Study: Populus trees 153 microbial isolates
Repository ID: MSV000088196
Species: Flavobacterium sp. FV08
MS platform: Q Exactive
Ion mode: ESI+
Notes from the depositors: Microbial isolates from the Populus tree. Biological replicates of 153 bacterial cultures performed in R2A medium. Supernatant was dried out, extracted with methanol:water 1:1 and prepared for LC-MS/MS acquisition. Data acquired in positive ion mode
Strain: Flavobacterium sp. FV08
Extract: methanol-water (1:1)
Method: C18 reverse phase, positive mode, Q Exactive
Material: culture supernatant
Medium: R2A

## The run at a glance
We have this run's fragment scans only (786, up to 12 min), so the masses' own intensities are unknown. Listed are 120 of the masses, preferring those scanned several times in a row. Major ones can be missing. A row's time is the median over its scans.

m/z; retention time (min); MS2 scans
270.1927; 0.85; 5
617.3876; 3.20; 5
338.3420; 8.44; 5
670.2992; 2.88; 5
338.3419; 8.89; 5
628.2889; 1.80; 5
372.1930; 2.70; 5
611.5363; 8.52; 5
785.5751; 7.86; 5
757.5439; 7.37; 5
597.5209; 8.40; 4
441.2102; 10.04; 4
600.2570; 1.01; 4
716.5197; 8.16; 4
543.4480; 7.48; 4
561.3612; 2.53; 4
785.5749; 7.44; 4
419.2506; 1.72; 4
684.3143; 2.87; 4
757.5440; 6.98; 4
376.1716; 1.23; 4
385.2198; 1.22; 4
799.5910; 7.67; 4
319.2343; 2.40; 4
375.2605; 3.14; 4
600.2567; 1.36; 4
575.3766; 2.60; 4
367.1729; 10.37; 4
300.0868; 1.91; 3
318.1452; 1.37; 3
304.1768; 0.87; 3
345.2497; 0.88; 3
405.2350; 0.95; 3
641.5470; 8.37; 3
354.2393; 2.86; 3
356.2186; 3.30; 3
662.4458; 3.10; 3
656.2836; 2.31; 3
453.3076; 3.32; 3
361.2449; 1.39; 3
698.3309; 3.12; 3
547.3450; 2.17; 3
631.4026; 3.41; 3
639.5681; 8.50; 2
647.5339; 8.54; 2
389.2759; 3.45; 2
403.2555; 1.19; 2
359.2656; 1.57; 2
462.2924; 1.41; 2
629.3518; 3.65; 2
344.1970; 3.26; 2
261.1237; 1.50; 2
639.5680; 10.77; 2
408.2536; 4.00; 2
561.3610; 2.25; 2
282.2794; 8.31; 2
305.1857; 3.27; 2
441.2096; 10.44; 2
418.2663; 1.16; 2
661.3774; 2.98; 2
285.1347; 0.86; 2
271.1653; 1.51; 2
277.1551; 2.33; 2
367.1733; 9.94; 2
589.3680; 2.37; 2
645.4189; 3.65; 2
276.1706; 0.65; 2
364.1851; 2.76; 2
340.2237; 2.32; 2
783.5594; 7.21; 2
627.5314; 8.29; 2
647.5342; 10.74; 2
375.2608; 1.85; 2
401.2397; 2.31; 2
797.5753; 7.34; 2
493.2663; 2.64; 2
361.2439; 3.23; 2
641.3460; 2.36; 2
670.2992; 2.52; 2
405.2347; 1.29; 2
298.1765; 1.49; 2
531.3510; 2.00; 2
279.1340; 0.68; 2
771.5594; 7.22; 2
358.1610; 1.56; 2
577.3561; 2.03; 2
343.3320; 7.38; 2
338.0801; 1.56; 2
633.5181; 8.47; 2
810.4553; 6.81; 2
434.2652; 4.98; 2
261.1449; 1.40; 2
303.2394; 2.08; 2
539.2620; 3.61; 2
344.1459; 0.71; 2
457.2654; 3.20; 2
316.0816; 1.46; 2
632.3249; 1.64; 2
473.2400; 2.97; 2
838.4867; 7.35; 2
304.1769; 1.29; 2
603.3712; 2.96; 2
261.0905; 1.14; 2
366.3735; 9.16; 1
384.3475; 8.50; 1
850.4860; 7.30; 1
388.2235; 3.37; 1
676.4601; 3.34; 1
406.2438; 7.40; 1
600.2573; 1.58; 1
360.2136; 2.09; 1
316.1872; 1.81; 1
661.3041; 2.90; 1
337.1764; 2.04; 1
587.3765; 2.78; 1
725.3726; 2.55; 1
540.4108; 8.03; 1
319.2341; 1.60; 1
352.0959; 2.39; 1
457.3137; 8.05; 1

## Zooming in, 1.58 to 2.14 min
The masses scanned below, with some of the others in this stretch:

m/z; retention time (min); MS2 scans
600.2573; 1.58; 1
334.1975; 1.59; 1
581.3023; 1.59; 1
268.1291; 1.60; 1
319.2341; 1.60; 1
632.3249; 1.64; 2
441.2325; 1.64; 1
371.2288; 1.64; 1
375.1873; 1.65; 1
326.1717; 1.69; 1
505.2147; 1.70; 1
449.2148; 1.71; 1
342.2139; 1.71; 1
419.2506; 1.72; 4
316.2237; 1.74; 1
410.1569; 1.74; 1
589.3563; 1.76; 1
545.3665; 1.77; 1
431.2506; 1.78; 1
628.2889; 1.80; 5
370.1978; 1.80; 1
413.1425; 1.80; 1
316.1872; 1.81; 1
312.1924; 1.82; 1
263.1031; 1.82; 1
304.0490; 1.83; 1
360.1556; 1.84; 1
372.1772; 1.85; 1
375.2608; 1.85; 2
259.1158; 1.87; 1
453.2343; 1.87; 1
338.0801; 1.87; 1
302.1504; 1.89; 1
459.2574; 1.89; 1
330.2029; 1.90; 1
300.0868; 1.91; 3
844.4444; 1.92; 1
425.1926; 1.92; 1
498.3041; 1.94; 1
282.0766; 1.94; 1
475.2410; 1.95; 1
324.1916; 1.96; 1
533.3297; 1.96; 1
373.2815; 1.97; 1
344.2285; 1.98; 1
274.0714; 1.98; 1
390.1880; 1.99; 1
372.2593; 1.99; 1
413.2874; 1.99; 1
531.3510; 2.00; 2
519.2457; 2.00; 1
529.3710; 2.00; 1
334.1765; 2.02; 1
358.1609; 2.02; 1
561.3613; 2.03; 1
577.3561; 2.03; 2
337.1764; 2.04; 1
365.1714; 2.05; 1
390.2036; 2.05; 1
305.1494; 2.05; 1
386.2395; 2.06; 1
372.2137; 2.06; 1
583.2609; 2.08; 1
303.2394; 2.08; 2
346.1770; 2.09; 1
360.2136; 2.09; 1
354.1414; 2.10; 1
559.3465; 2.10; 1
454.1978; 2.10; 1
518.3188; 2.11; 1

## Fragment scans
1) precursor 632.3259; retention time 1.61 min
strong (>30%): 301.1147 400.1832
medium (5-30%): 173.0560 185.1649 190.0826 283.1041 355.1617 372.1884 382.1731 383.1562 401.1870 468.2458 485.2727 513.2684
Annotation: C26H46N7O11+; most likely C26H45N7O11 as [M+H]+. No structure assigned. (p = 0.91).
Peak formulas, by exact mass: 173.0560 = C6H9N2O4+; 185.1649 = C10H21N2O+; 190.0826 = C6H12N3O4+; 283.1041 = C11H15N4O5+; 301.1147 = C11H17N4O6+; 355.1617 = C15H23N4O6+; 372.1884 = C15H26N5O6+; 382.1731 = C16H24N5O6+; 400.1832 = C16H26N5O7+; 485.2727 = C21H37N6O7+; 513.2684 = C22H37N6O8+

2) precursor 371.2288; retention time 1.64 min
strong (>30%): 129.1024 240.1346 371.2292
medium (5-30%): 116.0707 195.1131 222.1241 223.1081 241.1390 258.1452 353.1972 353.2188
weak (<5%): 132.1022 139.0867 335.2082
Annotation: Ion formula C17H31N4O5+; adduct and structure open. (p = 1.00).
Peak formulas, by exact mass: 116.0707 = C5H10NO2+; 129.1024 = C6H13N2O+; 132.1022 = C6H14NO2+; 139.0867 = C7H11N2O+; 195.1131 = C10H15N2O2+; 222.1241 = C11H16N3O2+; 223.1081 = C11H15N2O3+; 240.1346 = C11H18N3O3+; 258.1452 = C11H20N3O4+; 335.2082 = C17H27N4O3+ (2 H2O lost); 353.2188 = C17H29N4O4+ (H2O lost); 371.2292 = C17H31N4O5+ precursor

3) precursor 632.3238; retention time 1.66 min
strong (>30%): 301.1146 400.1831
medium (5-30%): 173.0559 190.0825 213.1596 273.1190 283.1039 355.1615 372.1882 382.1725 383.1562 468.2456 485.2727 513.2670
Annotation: C26H46N7O11+; most likely C26H45N7O11 as [M+H]+. No structure assigned. (p = 0.91).
Peak formulas, by exact mass: 173.0559 = C6H9N2O4+; 190.0825 = C6H12N3O4+; 213.1596 = C11H21N2O2+; 283.1039 = C11H15N4O5+; 301.1146 = C11H17N4O6+; 355.1615 = C15H23N4O6+; 372.1882 = C15H26N5O6+; 382.1725 = C16H24N5O6+; 485.2727 = C21H37N6O7+; 513.2670 = C22H37N6O8+

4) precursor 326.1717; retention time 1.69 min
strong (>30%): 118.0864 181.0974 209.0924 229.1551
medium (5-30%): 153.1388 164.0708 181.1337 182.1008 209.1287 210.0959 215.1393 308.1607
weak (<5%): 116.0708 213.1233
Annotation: C15H24N3O5+; most likely C15H23N3O5 as [M+H]+. No structure assigned. (p = 0.96).
Peak formulas, by exact mass: 116.0708 = C5H10NO2+; 118.0864 = C5H12NO2+; 153.1388 = C9H17N2+; 164.0708 = C9H10NO2+; 181.0974 = C9H13N2O2+; 181.1337 = C10H17N2O+; 209.0924 = C10H13N2O3+; 209.1287 = C11H17N2O2+; 215.1393 = C10H19N2O3+; 229.1551 = C11H21N2O3+ (C4H3NO2 lost); 308.1607 = C15H22N3O4+ (H2O lost)

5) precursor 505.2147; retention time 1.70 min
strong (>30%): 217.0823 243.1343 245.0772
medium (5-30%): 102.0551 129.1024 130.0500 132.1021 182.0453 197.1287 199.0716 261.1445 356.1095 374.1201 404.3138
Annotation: C20H33N4O11+; most likely C20H32N4O11 as [M+H]+. No structure assigned. (p = 1.00). Class: Polypeptides.
Peak formulas, by exact mass: 102.0551 = C4H8NO2+; 129.1024 = C6H13N2O+; 130.0500 = C5H8NO3+; 132.1021 = C6H14NO2+; 182.0453 = C8H8NO4+; 197.1287 = C10H17N2O2+; 199.0716 = C8H11N2O4+; 217.0823 = C8H13N2O5+; 243.1343 = C11H19N2O4+; 245.0772 = C9H13N2O6+; 261.1445 = C11H21N2O5+; 356.1095 = C14H18N3O8+; 374.1201 = C14H20N3O9+

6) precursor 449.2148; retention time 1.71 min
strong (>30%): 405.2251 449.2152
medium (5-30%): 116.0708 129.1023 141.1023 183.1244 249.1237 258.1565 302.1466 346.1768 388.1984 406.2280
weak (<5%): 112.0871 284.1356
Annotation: C20H29N6O6+; most likely C20H28N6O6 as [M+H]+. No structure assigned. (p = 0.97).
Peak formulas, by exact mass: 112.0871 = C5H10N3+; 116.0708 = C5H10NO2+; 129.1023 = C6H13N2O+; 141.1023 = C7H13N2O+; 183.1244 = C8H15N4O+; 249.1237 = C13H17N2O3+; 258.1565 = C10H20N5O3+; 284.1356 = C11H18N5O4+; 302.1466 = C11H20N5O5+; 346.1768 = C18H24N3O4+; 388.1984 = C19H26N5O4+ (CH3NO2 lost); 405.2251 = C19H29N6O4+ (CO2 lost); 449.2152 = C20H29N6O6+ precursor

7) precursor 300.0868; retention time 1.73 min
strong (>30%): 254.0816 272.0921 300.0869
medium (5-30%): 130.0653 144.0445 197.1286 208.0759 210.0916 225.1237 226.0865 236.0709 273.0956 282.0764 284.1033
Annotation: C16H14NO5+; most likely C16H13NO5 as [M+H]+. No structure assigned. (p = 0.85).
Peak formulas, by exact mass: 130.0653 = C9H8N+; 144.0445 = C9H6NO+; 208.0759 = C14H10NO+ (C2H4O4 lost); 210.0916 = C14H12NO+ (C2H2O4 lost); 226.0865 = C14H12NO2+ (C2H2O3 lost); 236.0709 = C15H10NO2+ (CH2O2 + H2O lost); 254.0816 = C15H12NO3+ (CH2O2 lost); 272.0921 = C15H14NO4+ (CO lost); 282.0764 = C16H12NO4+ (H2O lost); 300.0869 = C16H14NO5+ precursor

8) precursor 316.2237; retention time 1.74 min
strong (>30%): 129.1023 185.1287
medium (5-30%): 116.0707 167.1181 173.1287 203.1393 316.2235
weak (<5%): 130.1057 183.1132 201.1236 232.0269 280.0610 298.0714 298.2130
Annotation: C15H30N3O4+; most likely C15H29N3O4 as [M+H]+. No structure assigned. (p = 0.80).
Peak formulas, by exact mass: 116.0707 = C5H10NO2+; 129.1023 = C6H13N2O+; 167.1181 = C9H15N2O+; 173.1287 = C8H17N2O2+; 185.1287 = C9H17N2O2+; 201.1236 = C9H17N2O3+; 203.1393 = C9H19N2O3+; 316.2235 = C15H30N3O4+ precursor

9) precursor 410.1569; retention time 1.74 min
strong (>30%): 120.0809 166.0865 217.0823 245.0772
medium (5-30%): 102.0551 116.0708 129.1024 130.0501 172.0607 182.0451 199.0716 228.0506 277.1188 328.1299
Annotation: C18H24N3O8+; most likely C18H23N3O8 as [M+H]+. No structure assigned. (p = 1.00).
Structure candidates for C18H23N3O8 [M+H]+, most likely first: Asp-Glu-Phe, NC(CC(=O)O)C(=O)NC(CCC(=O)O)C(=O)NC(Cc1ccccc1)C(=O)O: 46%; not listed: 54%
Peak formulas, by exact mass: 102.0551 = C4H8NO2+; 116.0708 = C5H10NO2+; 120.0809 = C8H10N+; 129.1024 = C6H13N2O+; 130.0501 = C5H8NO3+; 166.0865 = C9H12NO2+; 172.0607 = C7H10NO4+; 182.0451 = C8H8NO4+; 199.0716 = C8H11N2O4+; 217.0823 = C8H13N2O5+; 228.0506 = C9H10NO6+; 245.0772 = C9H13N2O6+; 277.1188 = C14H17N2O4+; 328.1299 = C17H18N3O4+

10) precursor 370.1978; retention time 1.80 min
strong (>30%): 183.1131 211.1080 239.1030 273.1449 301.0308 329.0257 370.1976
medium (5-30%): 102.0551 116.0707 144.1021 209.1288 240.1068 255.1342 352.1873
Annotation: C17H28N3O6+; most likely C17H27N3O6 as [M+H]+. No structure assigned. (p = 0.95).
Peak formulas, by exact mass: 102.0551 = C4H8NO2+; 116.0707 = C5H10NO2+; 144.1021 = C7H14NO2+; 183.1131 = C9H15N2O2+; 209.1288 = C11H17N2O2+; 211.1080 = C10H15N2O3+; 239.1030 = C11H15N2O4+; 255.1342 = C12H19N2O4+; 273.1449 = C12H21N2O5+ (C5H7NO lost); 352.1873 = C17H26N3O5+ (H2O lost); 370.1976 = C17H28N3O6+ precursor

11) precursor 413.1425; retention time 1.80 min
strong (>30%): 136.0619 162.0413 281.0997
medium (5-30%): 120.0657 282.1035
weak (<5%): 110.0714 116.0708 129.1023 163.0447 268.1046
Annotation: C15H20N6O8, [M+H]+: N6-Threonylcarbamoyladenosine or an isomer (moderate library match). CC(O)C(NC(=O)Nc1ncnc2c1ncn2C1OC(CO)C(O)C1O)C(=O)O. Belongs to Nucleosides, nucleotides, and analogues / Purine nucleosides.
Peak formulas, by exact mass: 120.0657 = C4H10NO3+; 136.0619 = C5H6N5+; 162.0413 = C6H4N5O+; 268.1046 = C10H14N5O4+; 281.0997 = C10H13N6O4+

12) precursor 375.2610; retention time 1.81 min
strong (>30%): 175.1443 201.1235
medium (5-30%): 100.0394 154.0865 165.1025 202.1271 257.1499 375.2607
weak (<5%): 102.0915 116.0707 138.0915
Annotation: C17H35N4O5+; most likely C17H34N4O5 as [M+H]+. No structure assigned. (p = 0.98).
Structure candidates for C17H34N4O5 [M+H]+, most likely first: CCC(=O)N(O)CCCCCNC(=O)CCC(=O)N(O)CCCCCN (in silico): 19%; not listed: 81%
Peak formulas, by exact mass: 100.0394 = C4H6NO2+; 102.0915 = C5H12NO+; 154.0865 = C8H12NO2+; 165.1025 = C9H13N2O+; 175.1443 = C8H19N2O2+; 201.1235 = C9H17N2O3+; 257.1499 = C12H21N2O4+; 375.2607 = C17H35N4O5+ precursor

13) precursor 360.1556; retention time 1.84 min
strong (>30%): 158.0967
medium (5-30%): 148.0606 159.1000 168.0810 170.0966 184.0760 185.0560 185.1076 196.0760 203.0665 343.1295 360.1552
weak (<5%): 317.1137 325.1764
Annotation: C18H22N3O5+; most likely C18H21N3O5 as [M+H]+. No structure assigned. (p = 1.00).
Structure candidates for C18H21N3O5 [M+H]+, most likely first: CC1NC(C(=O)NC(CCC(=O)O)C(=O)O)Cc2c1[nH]c1ccccc21 (in silico): 14%; not listed: 86%
Peak formulas, by exact mass: 148.0606 = C5H10NO4+; 158.0967 = C11H12N+; 168.0810 = C12H10N+; 170.0966 = C12H12N+; 184.0760 = C12H10NO+; 185.0560 = C7H9N2O4+; 185.1076 = C12H13N2+; 196.0760 = C13H10NO+; 203.0665 = C7H11N2O5+; 317.1137 = C16H17N2O5+ (C2H5N lost); 343.1295 = C18H19N2O5+ (NH3 lost); 360.1552 = C18H22N3O5+ precursor

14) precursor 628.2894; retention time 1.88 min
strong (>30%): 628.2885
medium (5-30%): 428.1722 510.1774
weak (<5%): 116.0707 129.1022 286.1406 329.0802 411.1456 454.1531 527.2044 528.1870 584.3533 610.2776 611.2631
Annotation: C31H40F2N7O3S+ fits the precursor's mass; [M+H]+ of C31H39F2N7O3S. Structure not assigned.
Peak formulas, by exact mass: 116.0707 = C5H10NO2+; 129.1022 = C6H13N2O+; 411.1456 = C22H21F2N4S+; 454.1531 = C25H24F2N2O2S+•; 510.1774 = C26H26F2N5O2S+; 527.2044 = C26H29F2N6O2S+; 528.1870 = C26H28F2N5O3S+; 610.2776 = C31H38F2N7O2S+ (H2O lost); 611.2631 = C31H37F2N6O3S+ (NH3 lost); 628.2885 = C31H40F2N7O3S+ precursor

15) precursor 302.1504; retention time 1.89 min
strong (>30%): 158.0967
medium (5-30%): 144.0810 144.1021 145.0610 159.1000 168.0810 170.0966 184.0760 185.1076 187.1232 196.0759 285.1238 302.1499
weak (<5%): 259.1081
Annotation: C16H20N3O3+; most likely C16H19N3O3 as [M+H]+. No structure assigned. (p = 1.00).
Structure candidates for C16H19N3O3 [M+H]+, most likely first: CC(NC(=O)C1Cc2c([nH]c3ccccc23)C(C)N1)C(=O)O (in silico): 16%; not listed: 84%
Peak formulas, by exact mass: 144.0810 = C10H10N+; 144.1021 = C7H14NO2+; 145.0610 = C5H9N2O3+; 158.0967 = C11H12N+; 168.0810 = C12H10N+; 170.0966 = C12H12N+; 184.0760 = C12H10NO+; 185.1076 = C12H13N2+; 187.1232 = C12H15N2+; 196.0759 = C13H10NO+; 259.1081 = C14H15N2O3+ (C2H5N lost); 285.1238 = C16H17N2O3+ (NH3 lost); 302.1499 = C16H20N3O3+ precursor

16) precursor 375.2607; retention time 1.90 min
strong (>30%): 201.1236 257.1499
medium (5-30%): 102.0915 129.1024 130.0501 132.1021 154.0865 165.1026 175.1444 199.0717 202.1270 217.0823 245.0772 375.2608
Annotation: C17H35N4O5+; most likely C17H34N4O5 as [M+H]+. No structure assigned. (p = 0.93).
Structure candidates for C17H34N4O5 [M+H]+, most likely first: CCC(=O)N(O)CCCCCNC(=O)CCC(=O)N(O)CCCCCN (in silico): 19%; not listed: 81%
Peak formulas, by exact mass: 102.0915 = C5H12NO+; 129.1024 = C6H13N2O+; 130.0501 = C5H8NO3+; 132.1021 = C6H14NO2+; 154.0865 = C8H12NO2+; 165.1026 = C9H13N2O+; 175.1444 = C8H19N2O2+; 199.0717 = C8H11N2O4+; 201.1236 = C9H17N2O3+; 217.0823 = C8H13N2O5+; 257.1499 = C12H21N2O4+; 375.2608 = C17H35N4O5+ precursor

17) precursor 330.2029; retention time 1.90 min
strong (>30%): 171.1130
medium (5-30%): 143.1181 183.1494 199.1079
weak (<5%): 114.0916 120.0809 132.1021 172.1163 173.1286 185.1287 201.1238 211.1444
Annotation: C15H28N3O5+; most likely C15H27N3O5 as [M+H]+. No structure assigned. (p = 0.99).
Peak formulas, by exact mass: 132.1021 = C6H14NO2+; 143.1181 = C7H15N2O+; 171.1130 = C8H15N2O2+; 183.1494 = C10H19N2O+; 199.1079 = C9H15N2O3+

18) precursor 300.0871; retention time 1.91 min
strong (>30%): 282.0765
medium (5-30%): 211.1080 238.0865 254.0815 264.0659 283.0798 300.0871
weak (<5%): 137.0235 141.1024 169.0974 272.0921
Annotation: Tentative composition C16H14NO5+. (p = 0.70).
Peak formulas, by exact mass: 238.0865 = C15H12NO2+ (CH2O3 lost); 254.0815 = C15H12NO3+ (CH2O2 lost); 264.0659 = C16H10NO3+ (2 H2O lost); 282.0765 = C16H12NO4+ (H2O lost); 300.0871 = C16H14NO5+ precursor

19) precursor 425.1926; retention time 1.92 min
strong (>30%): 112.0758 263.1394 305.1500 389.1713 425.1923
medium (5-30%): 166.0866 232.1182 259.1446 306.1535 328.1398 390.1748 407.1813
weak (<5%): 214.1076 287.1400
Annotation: C20H29N2O8+; most likely C20H28N2O8 as [M+H]+. No structure assigned. (p = 1.00). Class: Carboxylic acids and derivatives.
Peak formulas, by exact mass: 112.0758 = C6H10NO+; 166.0866 = C9H12NO2+; 214.1076 = C10H16NO4+; 232.1182 = C10H18NO5+; 259.1446 = C15H19N2O2+; 263.1394 = C14H19N2O3+; 287.1400 = C16H19N2O3+; 305.1500 = C16H21N2O4+; 328.1398 = C15H22NO7+ (C5H7NO lost); 389.1713 = C20H25N2O6+ (2 H2O lost); 407.1813 = C20H27N2O7+ (H2O lost); 425.1923 = C20H29N2O8+ precursor

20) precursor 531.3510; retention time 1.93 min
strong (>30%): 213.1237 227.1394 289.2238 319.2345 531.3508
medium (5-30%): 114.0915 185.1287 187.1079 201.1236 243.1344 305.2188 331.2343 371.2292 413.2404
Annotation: C24H47N6O7+; most likely C24H46N6O7 as [M+H]+. No structure assigned. (p = 0.99).
Peak formulas, by exact mass: 114.0915 = C6H12NO+; 185.1287 = C9H17N2O2+; 187.1079 = C8H15N2O3+; 201.1236 = C9H17N2O3+; 213.1237 = C10H17N2O3+; 227.1394 = C11H19N2O3+; 243.1344 = C11H19N2O4+; 289.2238 = C13H29N4O3+; 305.2188 = C13H29N4O4+; 319.2345 = C14H31N4O4+; 331.2343 = C15H31N4O4+; 371.2292 = C17H31N4O5+; 413.2404 = C19H33N4O6+; 531.3508 = C24H47N6O7+ precursor

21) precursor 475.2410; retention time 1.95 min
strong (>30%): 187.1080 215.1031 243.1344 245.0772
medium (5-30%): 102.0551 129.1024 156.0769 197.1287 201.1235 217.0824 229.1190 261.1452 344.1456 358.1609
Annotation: C20H35N4O9+; most likely C20H34N4O9 as [M+H]+. No structure assigned. (p = 0.96). Class: Polypeptides.
Peak formulas, by exact mass: 102.0551 = C4H8NO2+; 129.1024 = C6H13N2O+; 156.0769 = C6H10N3O2+; 187.1080 = C8H15N2O3+; 197.1287 = C10H17N2O2+; 201.1235 = C9H17N2O3+; 215.1031 = C9H15N2O4+; 217.0824 = C8H13N2O5+; 229.1190 = C10H17N2O4+; 243.1344 = C11H19N2O4+; 245.0772 = C9H13N2O6+; 261.1452 = C11H21N2O5+; 344.1456 = C14H22N3O7+; 358.1609 = C15H24N3O7+

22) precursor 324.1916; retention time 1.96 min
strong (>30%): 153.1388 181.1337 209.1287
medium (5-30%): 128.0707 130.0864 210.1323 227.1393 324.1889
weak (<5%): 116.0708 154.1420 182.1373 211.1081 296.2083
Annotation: C16H26N3O4+; most likely C16H25N3O4 as [M+H]+. No structure assigned. (p = 0.98). Class: Carboxylic acids and derivatives.
Peak formulas, by exact mass: 128.0707 = C6H10NO2+; 130.0864 = C6H12NO2+; 153.1388 = C9H17N2+; 181.1337 = C10H17N2O+; 209.1287 = C11H17N2O2+; 227.1393 = C11H19N2O3+ (C5H7NO lost); 324.1889 = C16H26N3O4+ precursor

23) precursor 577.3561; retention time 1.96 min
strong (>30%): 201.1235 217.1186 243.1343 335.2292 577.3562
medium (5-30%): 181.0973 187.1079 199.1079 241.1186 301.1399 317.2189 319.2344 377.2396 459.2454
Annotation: C25H49N6O9+; most likely C25H48N6O9 as [M+H]+. No structure assigned. (p = 0.99). Class: Fatty Acyls.
Peak formulas, by exact mass: 181.0973 = C9H13N2O2+; 187.1079 = C8H15N2O3+; 199.1079 = C9H15N2O3+; 201.1235 = C9H17N2O3+; 217.1186 = C9H17N2O4+; 241.1186 = C11H17N2O4+; 243.1343 = C11H19N2O4+; 301.1399 = C13H21N2O6+; 317.2189 = C14H29N4O4+; 319.2344 = C14H31N4O4+; 335.2292 = C14H31N4O5+; 377.2396 = C16H33N4O6+; 459.2454 = C20H35N4O8+; 577.3562 = C25H49N6O9+ precursor

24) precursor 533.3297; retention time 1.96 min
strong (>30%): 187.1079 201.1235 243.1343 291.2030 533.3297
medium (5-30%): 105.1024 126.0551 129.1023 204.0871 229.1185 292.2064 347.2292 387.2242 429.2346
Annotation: C23H45N6O8+; most likely C23H44N6O8 as [M+H]+. No structure assigned. (p = 0.95). Class: Fatty Acyls.
Peak formulas, by exact mass: 105.1024 = C4H13N2O+; 126.0551 = C6H8NO2+; 129.1023 = C6H13N2O+; 187.1079 = C8H15N2O3+; 201.1235 = C9H17N2O3+; 204.0871 = C8H14NO5+; 229.1185 = C10H17N2O4+; 243.1343 = C11H19N2O4+; 291.2030 = C12H27N4O4+; 347.2292 = C15H31N4O5+; 387.2242 = C17H31N4O6+; 429.2346 = C19H33N4O7+; 533.3297 = C23H45N6O8+ precursor

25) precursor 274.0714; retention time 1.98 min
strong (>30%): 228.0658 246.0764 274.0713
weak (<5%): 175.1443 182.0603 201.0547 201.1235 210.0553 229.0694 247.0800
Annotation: C14H12NO5+; most likely C14H11NO5 as [M+H]+. No structure assigned. (p = 0.94).
Peak formulas, by exact mass: 228.0658 = C13H10NO3+ (CH2O2 lost); 246.0764 = C13H12NO4+ (CO lost); 274.0713 = C14H12NO5+ precursor

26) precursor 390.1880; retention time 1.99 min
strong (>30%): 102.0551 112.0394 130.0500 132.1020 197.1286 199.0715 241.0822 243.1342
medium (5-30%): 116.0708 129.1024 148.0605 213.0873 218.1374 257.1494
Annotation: C16H28N3O8+; most likely C16H27N3O8 as [M+H]+. No structure assigned. (p = 0.97).
Peak formulas, by exact mass: 102.0551 = C4H8NO2+; 112.0394 = C5H6NO2+; 116.0708 = C5H10NO2+; 129.1024 = C6H13N2O+; 130.0500 = C5H8NO3+; 132.1020 = C6H14NO2+; 148.0605 = C5H10NO4+; 197.1286 = C10H17N2O2+; 199.0715 = C8H11N2O4+; 213.0873 = C9H13N2O4+; 241.0822 = C10H13N2O5+; 243.1342 = C11H19N2O4+; 257.1494 = C12H21N2O4+

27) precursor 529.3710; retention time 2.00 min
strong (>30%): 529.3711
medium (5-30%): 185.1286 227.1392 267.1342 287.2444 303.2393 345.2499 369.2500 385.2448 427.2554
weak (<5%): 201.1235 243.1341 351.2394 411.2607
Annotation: C25H49N6O6+; most likely C25H48N6O6 as [M+H]+. No structure assigned. (p = 0.99).
Structure candidates for C25H48N6O6 [M+H]+, most likely first: CC(=O)NCCCCCNC(=O)CCC(=O)NCCCCCNC(=O)CCC(=O)N(O)CCCCCN (in silico): 5%; CC(=O)NCCCCCNC(=O)CCC(=O)N(O)CCCCCNC(=O)CCC(=O)NCCCCCN (in silico): 4%; CC(=O)NCCCCCNC(=O)CCC(=O)NCCCCCNC(=O)CCC(=O)NCCCCCNO: 3%; not listed: 88%
Peak formulas, by exact mass: 185.1286 = C9H17N2O2+; 201.1235 = C9H17N2O3+; 227.1392 = C11H19N2O3+; 243.1341 = C11H19N2O4+; 267.1342 = C13H19N2O4+; 287.2444 = C14H31N4O2+; 303.2393 = C14H31N4O3+; 345.2499 = C16H33N4O4+; 351.2394 = C18H31N4O3+; 369.2500 = C18H33N4O4+; 385.2448 = C18H33N4O5+; 411.2607 = C20H35N4O5+; 427.2554 = C20H35N4O6+; 529.3711 = C25H49N6O6+ precursor

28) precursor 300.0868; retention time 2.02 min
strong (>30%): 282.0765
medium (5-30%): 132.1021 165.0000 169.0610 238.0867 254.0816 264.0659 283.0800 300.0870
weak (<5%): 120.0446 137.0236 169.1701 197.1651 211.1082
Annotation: Tentative composition C16H14NO5+. (p = 0.70).
Peak formulas, by exact mass: 238.0867 = C15H12NO2+ (CH2O3 lost); 254.0816 = C15H12NO3+ (CH2O2 lost); 264.0659 = C16H10NO3+ (2 H2O lost); 282.0765 = C16H12NO4+ (H2O lost); 300.0870 = C16H14NO5+ precursor

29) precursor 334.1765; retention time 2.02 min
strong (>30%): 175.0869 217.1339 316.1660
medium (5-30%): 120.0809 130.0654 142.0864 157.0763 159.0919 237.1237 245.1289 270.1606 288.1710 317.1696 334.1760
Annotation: C17H24N3O4+; most likely C17H23N3O4 as [M+H]+. No structure assigned. (p = 0.89). Class: Carboxylic acids and derivatives.
Structure candidates for C17H23N3O4 [M+H]+, most likely first: CC(C)CC(NC(=O)C(N)CC1C(=O)Nc2ccccc21)C(=O)O: 9%; CCC(C)C(NC(=O)C1CC2(O)c3ccccc3NC2N1)C(=O)O (in silico): 6%; CC(C)CC(NC(=O)C1CC2(O)c3ccccc3NC2N1)C(=O)O (in silico): 3%; not listed: 82%
Peak formulas, by exact mass: 120.0809 = C8H10N+; 130.0654 = C9H8N+; 142.0864 = C7H12NO2+; 157.0763 = C10H9N2+; 159.0919 = C10H11N2+; 175.0869 = C10H11N2O+; 217.1339 = C13H17N2O+; 237.1237 = C12H17N2O3+ (C5H7NO lost); 245.1289 = C14H17N2O2+ (C3H7NO2 lost); 270.1606 = C16H20N3O+ (CH2O2 + H2O lost); 288.1710 = C16H22N3O2+ (CH2O2 lost); 316.1660 = C17H22N3O3+ (H2O lost); 334.1760 = C17H24N3O4+ precursor

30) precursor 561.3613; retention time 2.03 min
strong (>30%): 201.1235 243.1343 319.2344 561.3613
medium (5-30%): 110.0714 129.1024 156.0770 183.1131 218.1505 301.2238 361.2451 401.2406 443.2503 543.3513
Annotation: Formula C25H48N6O8, ion [M+H]+. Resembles deferoxamine (C(=O)(CCC(=O)NCCCCCN(O)C(=O)CCC(=O)NCCCCCN(O)C(C)=O)N(O)CCCCCN) but not peak for peak; possibly an isomer. Class: Organic acids and derivatives > Carboxylic acids and derivatives.
Peak formulas, by exact mass: 183.1131 = C9H15N2O2+; 201.1235 = C9H17N2O3+; 243.1343 = C11H19N2O4+; 319.2344 = C14H31N4O4+; 361.2451 = C16H33N4O5+; 401.2406 = C18H33N4O6+; 443.2503 = C20H35N4O7+; 561.3613 = C25H49N6O8+ precursor

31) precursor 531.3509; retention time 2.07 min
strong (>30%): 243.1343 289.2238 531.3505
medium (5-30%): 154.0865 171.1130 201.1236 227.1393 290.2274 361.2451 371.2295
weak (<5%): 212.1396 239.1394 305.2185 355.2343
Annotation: C24H47N6O7+; most likely C24H46N6O7 as [M+H]+. No structure assigned. (p = 0.94). Class: Fatty Acyls.
Structure candidates for C24H46N6O7 [M+H]+, most likely first: CC(=O)NCCCCCNC(=O)CCC(=O)N(O)CCCCCNC(=O)CCC(=O)N(O)CCCCN (in silico): 7%; CC(=O)N(O)CCCCCNC(=O)CCC(=O)N(O)CCCCCNC(=O)CCC(=O)NCCCCN (in silico): 5%; not listed: 88%
Peak formulas, by exact mass: 154.0865 = C8H12NO2+; 171.1130 = C8H15N2O2+; 201.1236 = C9H17N2O3+; 227.1393 = C11H19N2O3+; 239.1394 = C12H19N2O3+; 243.1343 = C11H19N2O4+; 289.2238 = C13H29N4O3+; 361.2451 = C16H33N4O5+; 371.2295 = C17H31N4O5+; 531.3505 = C24H47N6O7+ precursor

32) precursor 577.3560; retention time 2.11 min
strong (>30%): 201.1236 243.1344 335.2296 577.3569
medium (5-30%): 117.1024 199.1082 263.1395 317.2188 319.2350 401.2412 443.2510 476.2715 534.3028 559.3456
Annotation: Tentatively CC(=O)N(O)CCCCCNC(=O)CCC(=O)N(O)CCCCCNC(=O)CCC(=O)NCCCCCN(O)O or a related isomer (C25H48N6O9, [M+H]+). (p = 0.52). Class: Fatty Acyls.
Structure candidates for C25H48N6O9 [M+H]+, most likely first: CC(=O)N(O)CCCCCNC(=O)CCC(=O)N(O)CCCCCNC(=O)CCC(=O)N(O)CCCC(O)CN (in silico): 7%; CC(=O)N(O)CCCCCNC(=O)CCC(=O)N(O)CCCCCNC(=O)CCC(=O)NCCCCCN(O)O: 7%; CC(=O)N(O)CCCCCNC(=O)CCC(=O)N(O)CCCCCNC(=O)C(O)CC(=O)N(O)CCCCCN (in silico): 3%; not listed: 83%
Peak formulas, by exact mass: 117.1024 = C5H13N2O+; 199.1082 = C9H15N2O3+; 201.1236 = C9H17N2O3+; 243.1344 = C11H19N2O4+; 263.1395 = C14H19N2O3+; 317.2188 = C14H29N4O4+; 319.2350 = C14H31N4O4+; 335.2296 = C14H31N4O5+; 443.2510 = C20H35N4O7+; 476.2715 = C20H38N5O8+; 559.3456 = C25H47N6O8+ (H2O lost); 577.3569 = C25H49N6O9+ precursor

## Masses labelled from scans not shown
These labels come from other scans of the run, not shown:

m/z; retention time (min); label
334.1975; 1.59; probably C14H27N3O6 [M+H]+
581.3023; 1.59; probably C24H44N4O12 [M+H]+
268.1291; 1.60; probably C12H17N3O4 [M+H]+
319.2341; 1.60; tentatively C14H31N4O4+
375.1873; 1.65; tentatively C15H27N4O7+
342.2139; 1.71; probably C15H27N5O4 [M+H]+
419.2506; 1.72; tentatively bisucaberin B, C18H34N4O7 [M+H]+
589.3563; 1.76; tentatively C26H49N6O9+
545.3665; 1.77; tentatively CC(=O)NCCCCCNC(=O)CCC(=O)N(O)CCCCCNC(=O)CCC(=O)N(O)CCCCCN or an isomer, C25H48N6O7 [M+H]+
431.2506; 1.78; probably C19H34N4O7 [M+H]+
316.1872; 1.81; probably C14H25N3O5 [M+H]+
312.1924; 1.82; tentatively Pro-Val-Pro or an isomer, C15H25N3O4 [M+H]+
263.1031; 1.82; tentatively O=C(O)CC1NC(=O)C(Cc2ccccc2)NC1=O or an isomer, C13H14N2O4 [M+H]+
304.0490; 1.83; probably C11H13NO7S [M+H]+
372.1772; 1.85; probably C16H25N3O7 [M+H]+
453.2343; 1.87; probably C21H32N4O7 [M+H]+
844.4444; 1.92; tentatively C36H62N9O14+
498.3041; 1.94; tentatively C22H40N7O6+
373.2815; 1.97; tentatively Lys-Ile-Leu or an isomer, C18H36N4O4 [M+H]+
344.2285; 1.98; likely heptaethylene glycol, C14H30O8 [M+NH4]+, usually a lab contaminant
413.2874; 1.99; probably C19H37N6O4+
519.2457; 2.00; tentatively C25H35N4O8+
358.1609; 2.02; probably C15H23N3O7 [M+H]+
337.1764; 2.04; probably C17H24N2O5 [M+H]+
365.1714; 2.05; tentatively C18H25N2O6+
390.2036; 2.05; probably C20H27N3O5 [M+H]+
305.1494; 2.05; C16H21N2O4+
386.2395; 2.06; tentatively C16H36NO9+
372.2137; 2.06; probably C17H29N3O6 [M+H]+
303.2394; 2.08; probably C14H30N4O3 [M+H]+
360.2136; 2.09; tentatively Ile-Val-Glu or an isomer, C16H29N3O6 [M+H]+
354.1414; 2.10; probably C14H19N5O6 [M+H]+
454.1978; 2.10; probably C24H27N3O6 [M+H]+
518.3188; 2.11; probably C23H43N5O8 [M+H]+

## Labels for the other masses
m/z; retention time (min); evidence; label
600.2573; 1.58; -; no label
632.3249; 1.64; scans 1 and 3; probably C26H45N7O11 [M+H]+
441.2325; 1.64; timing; probably [M+Na]+ of the molecule that gives 419.2506 (tentatively bisucaberin B)
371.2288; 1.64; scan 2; C17H31N4O5+
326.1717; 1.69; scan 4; probably C15H23N3O5 [M+H]+
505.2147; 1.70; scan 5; probably C20H32N4O11 [M+H]+
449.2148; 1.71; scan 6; probably C20H28N6O6 [M+H]+
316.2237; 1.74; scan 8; probably C15H29N3O4 [M+H]+
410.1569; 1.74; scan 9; probably C18H23N3O8 [M+H]+
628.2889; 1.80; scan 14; probably C31H39F2N7O3S [M+H]+
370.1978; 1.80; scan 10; probably C17H27N3O6 [M+H]+
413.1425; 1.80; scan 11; tentatively N6-Threonylcarbamoyladenosine or an isomer, C15H20N6O8 [M+H]+
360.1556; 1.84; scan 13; probably C18H21N3O5 [M+H]+
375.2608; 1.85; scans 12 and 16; probably C17H34N4O5 [M+H]+
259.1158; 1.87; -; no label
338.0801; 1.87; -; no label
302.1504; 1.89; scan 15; probably C16H19N3O3 [M+H]+
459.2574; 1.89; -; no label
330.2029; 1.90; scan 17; probably C15H27N3O5 [M+H]+
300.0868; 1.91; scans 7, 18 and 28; probably C16H13NO5 [M+H]+
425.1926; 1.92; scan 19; probably C20H28N2O8 [M+H]+
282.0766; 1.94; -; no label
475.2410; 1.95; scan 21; probably C20H34N4O9 [M+H]+
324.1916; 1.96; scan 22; probably C16H25N3O4 [M+H]+
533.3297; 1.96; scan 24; probably C23H44N6O8 [M+H]+
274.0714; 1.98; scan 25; probably C14H11NO5 [M+H]+
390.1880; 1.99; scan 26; probably C16H27N3O8 [M+H]+
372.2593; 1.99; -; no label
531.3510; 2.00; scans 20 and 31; probably C24H46N6O7 [M+H]+
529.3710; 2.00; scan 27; probably C25H48N6O6 [M+H]+
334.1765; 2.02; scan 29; probably C17H23N3O4 [M+H]+
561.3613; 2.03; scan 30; tentatively deferoxamine or an isomer, C25H48N6O8 [M+H]+
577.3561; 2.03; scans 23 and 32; tentatively CC(=O)N(O)CCCCCNC(=O)CCC(=O)N(O)CCCCCNC(=O)CCC(=O)NCCCCCN(O)O or an isomer, C25H48N6O9 [M+H]+
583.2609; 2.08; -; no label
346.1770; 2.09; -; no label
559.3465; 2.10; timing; probably [M+H-H2O]+ of the molecule that gives 577.3561 (C25H48N6O9)

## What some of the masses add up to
- At 1.72 min, 2 masses probably come from one molecule, tentatively bisucaberin B (C18H34N4O7): 419.2506 [M+H]+ and 441.2325 [M+Na]+.
- At 2.03 min, 2 masses probably come from one molecule, tentatively CC(=O)N(O)CCCCCNC(=O)CCC(=O)N(O)CCCCCNC(=O)CCC(=O)NCCCCCN(O)O or an isomer (C25H48N6O9): 577.3561 [M+H]+ and 559.3465 [M+H-H2O]+.